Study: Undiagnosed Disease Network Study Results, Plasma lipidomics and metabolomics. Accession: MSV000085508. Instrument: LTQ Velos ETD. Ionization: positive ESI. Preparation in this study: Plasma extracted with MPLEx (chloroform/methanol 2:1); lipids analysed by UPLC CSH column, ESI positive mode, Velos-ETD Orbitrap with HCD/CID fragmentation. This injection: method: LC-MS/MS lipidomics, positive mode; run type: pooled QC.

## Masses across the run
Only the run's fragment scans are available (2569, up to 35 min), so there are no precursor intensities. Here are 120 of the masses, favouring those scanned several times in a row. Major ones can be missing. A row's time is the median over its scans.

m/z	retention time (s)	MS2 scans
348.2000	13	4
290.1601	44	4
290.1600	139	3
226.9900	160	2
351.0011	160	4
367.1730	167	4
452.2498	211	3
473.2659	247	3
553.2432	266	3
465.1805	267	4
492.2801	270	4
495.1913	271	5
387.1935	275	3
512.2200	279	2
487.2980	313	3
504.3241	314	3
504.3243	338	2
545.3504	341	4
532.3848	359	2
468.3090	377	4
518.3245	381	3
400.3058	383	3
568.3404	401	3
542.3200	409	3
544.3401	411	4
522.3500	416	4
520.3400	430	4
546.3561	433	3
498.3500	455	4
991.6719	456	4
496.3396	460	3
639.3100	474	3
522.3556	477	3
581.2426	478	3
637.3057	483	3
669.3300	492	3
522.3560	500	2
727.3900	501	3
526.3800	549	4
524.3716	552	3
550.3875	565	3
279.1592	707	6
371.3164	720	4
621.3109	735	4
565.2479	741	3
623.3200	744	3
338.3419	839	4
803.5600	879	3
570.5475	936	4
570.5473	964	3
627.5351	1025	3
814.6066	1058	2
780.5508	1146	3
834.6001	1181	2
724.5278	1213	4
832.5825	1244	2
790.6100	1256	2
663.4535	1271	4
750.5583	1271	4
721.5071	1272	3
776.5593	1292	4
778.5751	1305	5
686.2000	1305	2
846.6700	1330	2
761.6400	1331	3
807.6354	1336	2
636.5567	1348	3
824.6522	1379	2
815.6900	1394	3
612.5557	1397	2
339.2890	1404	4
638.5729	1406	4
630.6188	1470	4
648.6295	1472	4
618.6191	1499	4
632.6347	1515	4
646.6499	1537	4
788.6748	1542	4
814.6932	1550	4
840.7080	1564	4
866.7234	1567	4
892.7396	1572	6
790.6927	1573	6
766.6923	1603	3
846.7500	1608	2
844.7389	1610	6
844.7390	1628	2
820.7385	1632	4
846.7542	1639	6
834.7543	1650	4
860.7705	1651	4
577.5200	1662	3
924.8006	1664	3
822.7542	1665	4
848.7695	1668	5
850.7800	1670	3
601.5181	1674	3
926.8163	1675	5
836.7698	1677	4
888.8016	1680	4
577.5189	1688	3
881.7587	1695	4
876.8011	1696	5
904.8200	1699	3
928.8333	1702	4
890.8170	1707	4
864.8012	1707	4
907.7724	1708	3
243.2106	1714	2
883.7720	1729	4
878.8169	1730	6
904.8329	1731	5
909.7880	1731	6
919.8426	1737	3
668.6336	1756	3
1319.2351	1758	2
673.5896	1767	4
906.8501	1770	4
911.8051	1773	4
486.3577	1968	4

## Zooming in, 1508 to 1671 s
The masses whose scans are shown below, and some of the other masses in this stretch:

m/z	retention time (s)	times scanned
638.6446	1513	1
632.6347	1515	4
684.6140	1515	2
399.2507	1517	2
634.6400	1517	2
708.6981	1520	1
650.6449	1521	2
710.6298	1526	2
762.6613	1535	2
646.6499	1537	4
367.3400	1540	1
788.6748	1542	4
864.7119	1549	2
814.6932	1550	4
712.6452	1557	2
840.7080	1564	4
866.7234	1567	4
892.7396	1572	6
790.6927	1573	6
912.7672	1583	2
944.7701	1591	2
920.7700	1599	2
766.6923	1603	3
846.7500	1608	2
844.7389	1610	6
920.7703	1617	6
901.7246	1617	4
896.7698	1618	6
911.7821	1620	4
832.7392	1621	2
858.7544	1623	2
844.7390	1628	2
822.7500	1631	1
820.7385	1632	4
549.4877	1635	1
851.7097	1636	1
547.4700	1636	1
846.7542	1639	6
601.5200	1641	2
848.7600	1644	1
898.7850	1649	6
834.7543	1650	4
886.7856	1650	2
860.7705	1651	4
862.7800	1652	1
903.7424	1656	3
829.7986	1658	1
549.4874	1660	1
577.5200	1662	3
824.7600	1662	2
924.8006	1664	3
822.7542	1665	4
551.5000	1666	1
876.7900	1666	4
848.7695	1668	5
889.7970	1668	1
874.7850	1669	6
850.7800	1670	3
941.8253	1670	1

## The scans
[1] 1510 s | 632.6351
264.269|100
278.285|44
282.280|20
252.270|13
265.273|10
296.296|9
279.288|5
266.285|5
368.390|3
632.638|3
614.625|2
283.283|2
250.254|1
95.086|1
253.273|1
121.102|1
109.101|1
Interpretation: Lipid: Cer 42:1;O2 (C42H83NO3, [M+H-H2O]+).
Peaks: m/z 252.270 C17H34N+; m/z 264.269 C18H34N+; m/z 266.285 C18H36N+; m/z 278.285 C19H36N+; m/z 282.280 C18H36NO+; m/z 296.296 C19H38NO+; m/z 632.638 C42H82NO2+ precursor

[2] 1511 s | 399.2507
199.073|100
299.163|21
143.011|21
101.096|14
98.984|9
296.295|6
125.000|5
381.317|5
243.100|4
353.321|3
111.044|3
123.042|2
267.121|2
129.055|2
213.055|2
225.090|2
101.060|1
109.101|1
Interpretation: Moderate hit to Tri(butoxyethyl)phosphate, CCCCOCCOP(=O)(OCCOCCCC)OCCOCCCC; C18H39O7P as [M+H]+. The formula is firmer than the structure.
Peaks: m/z 98.984 H4O4P+; m/z 101.096 C6H13O+; m/z 125.000 C2H6O4P+; m/z 143.011 C2H8O5P+; m/z 199.073 C6H16O5P+; m/z 225.090 C8H18O5P+; m/z 243.100 C8H20O6P+; m/z 299.163 C12H28O6P+

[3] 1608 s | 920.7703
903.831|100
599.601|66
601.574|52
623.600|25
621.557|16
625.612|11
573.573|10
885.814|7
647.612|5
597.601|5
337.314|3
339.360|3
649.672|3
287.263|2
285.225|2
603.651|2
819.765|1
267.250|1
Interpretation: Ion formula probably C59H102NO6+. Estimated probability 0.80. Class: Glycerolipids.
Peaks: m/z 601.574 C44H73+; m/z 623.600 C40H79O4+; m/z 625.612 C40H81O4+; m/z 647.612 C46H79O+

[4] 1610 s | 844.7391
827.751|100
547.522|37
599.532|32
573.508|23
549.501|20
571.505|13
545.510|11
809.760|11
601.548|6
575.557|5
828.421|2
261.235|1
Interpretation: Ion formula probably C53H98NO6+.

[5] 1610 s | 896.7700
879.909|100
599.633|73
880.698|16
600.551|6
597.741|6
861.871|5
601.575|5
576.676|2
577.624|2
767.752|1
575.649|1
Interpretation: Ion formula probably C57H102NO6+. Much of the strong signal is not assigned to this ion.

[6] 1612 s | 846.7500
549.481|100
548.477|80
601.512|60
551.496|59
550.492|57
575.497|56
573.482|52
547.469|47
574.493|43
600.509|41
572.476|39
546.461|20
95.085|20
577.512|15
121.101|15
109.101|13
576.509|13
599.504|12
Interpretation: The ion is C53H98NO6+. The selected precursor is its M+2 isotope peak.

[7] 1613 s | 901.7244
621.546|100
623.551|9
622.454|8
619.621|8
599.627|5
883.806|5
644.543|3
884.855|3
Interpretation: Ion formula probably C57H98NaO6+.
Peaks: m/z 619.621 C45H79+

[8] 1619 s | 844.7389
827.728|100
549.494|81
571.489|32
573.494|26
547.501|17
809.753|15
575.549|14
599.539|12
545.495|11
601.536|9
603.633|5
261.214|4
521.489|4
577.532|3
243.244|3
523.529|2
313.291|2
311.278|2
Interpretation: The ion is C53H98NO6+.

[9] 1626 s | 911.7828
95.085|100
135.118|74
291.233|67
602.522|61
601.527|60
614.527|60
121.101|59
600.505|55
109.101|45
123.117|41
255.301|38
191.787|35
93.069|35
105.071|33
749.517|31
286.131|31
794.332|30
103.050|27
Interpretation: Ion formula probably C57H103N2O6+. This ion alone may not settle the call. Estimated probability 0.81.
Peaks: m/z 93.069 C7H9+; m/z 95.085 C7H11+; m/z 103.050 C3H7N2O2+; m/z 105.071 C8H9+; m/z 109.101 C8H13+; m/z 121.101 C9H13+; m/z 123.117 C9H15+; m/z 135.118 C10H15+; m/z 286.131 C16H18N2O3+•; m/z 291.233 C19H31O2+; m/z 614.527 C40H70O4+•

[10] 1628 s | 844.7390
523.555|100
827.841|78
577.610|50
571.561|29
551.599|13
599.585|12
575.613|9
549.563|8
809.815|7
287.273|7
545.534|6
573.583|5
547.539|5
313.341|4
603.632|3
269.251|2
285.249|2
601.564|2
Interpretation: Ion formula probably C53H98NO6+.

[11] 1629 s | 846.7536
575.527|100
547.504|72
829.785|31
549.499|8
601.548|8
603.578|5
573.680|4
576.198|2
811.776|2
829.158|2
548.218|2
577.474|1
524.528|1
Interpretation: The ion is C53H100NO6+. This scan alone may not settle the call.

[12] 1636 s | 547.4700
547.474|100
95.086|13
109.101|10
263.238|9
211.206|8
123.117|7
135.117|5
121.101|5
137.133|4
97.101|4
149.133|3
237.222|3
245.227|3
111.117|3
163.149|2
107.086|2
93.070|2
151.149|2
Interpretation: C35H63O4+; most likely C35H64O5 as [M+H-H2O]+. No structure assigned. Estimated probability 0.91. Class: Glycerolipids.
Peaks: m/z 93.070 C7H9+; m/z 95.086 C7H11+; m/z 97.101 C7H13+; m/z 107.086 C8H11+; m/z 109.101 C8H13+; m/z 111.117 C8H15+; m/z 121.101 C9H13+; m/z 123.117 C9H15+; m/z 135.117 C10H15+; m/z 137.133 C10H17+; m/z 149.133 C11H17+; m/z 151.149 C11H19+; m/z 163.149 C12H19+; m/z 211.206 C14H27O+; m/z 237.222 C16H29O+; m/z 245.227 C18H29+; m/z 263.238 C18H31O+; m/z 547.474 C35H63O4+ precursor

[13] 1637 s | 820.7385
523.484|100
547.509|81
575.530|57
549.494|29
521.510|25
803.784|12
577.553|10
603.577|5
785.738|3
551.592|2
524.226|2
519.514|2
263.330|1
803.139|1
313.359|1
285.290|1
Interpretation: Ion formula probably C51H98NO6+. This scan alone may not settle the call.

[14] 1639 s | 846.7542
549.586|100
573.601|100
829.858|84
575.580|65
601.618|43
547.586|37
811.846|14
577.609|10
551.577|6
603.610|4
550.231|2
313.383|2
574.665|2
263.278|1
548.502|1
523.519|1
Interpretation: The ion is C53H100NO6+. This scan alone may not settle the call.

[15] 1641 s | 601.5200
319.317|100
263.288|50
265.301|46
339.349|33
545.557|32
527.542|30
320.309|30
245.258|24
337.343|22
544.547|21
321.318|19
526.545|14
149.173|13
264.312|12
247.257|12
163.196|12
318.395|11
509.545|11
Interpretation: Ion formula probably C39H69O4+. This scan alone may not settle the call.

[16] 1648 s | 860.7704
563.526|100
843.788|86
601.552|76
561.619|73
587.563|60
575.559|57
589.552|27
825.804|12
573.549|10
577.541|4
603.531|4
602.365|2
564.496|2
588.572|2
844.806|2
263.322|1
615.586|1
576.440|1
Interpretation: Ion formula probably C54H102NO6+.

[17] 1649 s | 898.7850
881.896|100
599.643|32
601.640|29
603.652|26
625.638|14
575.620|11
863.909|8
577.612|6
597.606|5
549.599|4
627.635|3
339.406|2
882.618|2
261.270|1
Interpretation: The ion is C57H104NO6+. This scan alone may not settle the call.

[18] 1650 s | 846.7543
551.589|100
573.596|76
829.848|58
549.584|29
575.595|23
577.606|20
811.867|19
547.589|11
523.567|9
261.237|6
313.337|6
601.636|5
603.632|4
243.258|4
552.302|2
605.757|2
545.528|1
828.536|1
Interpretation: The ion is C53H100NO6+. This scan alone may not settle the call.

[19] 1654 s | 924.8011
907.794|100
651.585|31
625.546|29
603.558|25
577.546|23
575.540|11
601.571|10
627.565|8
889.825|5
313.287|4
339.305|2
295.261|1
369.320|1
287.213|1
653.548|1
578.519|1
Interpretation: Ion formula probably C59H106NO6+.

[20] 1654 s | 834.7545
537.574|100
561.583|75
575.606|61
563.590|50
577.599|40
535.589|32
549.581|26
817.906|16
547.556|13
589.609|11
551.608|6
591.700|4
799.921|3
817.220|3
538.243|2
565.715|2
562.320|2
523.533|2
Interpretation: The ion is C52H100NO6+. This scan alone may not settle the call.

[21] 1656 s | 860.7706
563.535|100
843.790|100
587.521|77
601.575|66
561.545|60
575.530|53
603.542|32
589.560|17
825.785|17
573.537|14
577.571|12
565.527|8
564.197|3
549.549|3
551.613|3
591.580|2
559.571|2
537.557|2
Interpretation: Ion formula probably C54H102NO6+.

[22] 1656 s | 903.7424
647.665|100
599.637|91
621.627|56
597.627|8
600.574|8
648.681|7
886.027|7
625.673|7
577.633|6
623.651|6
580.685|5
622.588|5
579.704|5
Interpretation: The ion is C57H100NaO6+. This scan alone may not settle the call.

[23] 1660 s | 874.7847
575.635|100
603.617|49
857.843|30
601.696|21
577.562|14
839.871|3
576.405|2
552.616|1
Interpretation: Ion formula probably C55H104NO6+. This scan alone may not settle the call.

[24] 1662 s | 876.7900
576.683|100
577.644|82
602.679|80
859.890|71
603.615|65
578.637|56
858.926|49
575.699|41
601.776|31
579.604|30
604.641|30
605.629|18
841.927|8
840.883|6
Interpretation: Ion formula probably C55H104NO6+. The selected precursor is its M+2 isotope peak.

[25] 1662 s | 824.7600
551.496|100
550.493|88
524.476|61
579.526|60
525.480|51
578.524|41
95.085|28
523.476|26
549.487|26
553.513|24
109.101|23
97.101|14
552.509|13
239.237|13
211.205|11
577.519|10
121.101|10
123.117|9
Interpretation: Ion formula probably C51H100NO6+. The selected precursor is its M+2 isotope peak.

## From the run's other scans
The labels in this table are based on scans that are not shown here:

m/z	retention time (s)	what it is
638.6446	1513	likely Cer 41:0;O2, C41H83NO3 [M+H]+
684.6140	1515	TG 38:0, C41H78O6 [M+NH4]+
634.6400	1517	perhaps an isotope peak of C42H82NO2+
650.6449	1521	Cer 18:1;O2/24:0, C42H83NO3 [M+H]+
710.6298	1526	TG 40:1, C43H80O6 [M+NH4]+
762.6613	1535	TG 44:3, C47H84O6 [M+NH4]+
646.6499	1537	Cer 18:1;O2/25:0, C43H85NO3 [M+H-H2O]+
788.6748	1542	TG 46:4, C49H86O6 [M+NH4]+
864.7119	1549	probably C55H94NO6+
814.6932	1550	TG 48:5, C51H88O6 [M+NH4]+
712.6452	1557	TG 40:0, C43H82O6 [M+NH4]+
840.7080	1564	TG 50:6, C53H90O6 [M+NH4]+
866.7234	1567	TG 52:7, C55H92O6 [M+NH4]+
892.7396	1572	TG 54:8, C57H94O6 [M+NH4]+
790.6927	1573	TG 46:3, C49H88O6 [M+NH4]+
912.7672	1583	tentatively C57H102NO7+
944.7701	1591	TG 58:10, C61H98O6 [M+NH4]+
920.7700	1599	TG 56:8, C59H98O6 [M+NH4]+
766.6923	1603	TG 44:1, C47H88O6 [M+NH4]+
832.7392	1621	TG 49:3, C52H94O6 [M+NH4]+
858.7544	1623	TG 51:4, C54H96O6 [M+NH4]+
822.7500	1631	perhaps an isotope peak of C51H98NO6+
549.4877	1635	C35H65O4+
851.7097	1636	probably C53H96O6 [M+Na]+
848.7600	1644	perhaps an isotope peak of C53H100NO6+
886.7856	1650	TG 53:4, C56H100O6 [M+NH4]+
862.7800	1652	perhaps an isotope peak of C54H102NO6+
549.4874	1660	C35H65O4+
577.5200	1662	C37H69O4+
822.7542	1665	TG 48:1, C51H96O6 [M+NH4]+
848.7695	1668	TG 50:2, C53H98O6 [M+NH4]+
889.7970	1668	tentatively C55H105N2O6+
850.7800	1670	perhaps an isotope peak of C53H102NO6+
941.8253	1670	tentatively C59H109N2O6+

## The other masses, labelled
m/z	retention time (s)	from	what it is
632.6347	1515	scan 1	Cer 42:1;O2, C42H83NO3 [M+H-H2O]+
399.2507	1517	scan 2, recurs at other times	tentatively Tri(butoxyethyl)phosphate or an isomer, C18H39O7P [M+H]+, usually a lab contaminant (perhaps background, or a peak's tail)
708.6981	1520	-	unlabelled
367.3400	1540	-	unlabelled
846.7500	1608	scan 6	perhaps an isotope peak of C53H98NO6+
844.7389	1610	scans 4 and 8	tentatively C53H98NO6+
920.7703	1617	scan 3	tentatively C59H102NO6+
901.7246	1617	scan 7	tentatively C57H98NaO6+
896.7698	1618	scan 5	tentatively C57H102NO6+ (the spectrum may be mixed)
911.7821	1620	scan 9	tentatively C57H103N2O6+
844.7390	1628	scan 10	tentatively C53H98NO6+
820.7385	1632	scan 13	tentatively C51H98NO6+
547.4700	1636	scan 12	probably C35H64O5 [M+H-H2O]+
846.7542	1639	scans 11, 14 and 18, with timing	probably [M+NH4]+ of the molecule that gives 851.7097 (C53H96O6)
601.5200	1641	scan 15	tentatively C39H69O4+
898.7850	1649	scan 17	probably C57H104NO6+
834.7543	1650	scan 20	probably C52H100NO6+
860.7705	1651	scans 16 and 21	tentatively C54H102NO6+
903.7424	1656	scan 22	probably C57H100NaO6+
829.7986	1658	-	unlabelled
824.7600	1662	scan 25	perhaps an isotope peak of C51H100NO6+
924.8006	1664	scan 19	tentatively C59H106NO6+
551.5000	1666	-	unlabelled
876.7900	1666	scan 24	perhaps an isotope peak of C55H104NO6+
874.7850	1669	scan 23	tentatively C55H104NO6+

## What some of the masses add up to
- At 1636 s, 2 masses probably come from one molecule, C53H96O6: 851.7097 [M+Na]+ and 846.7542 [M+NH4]+.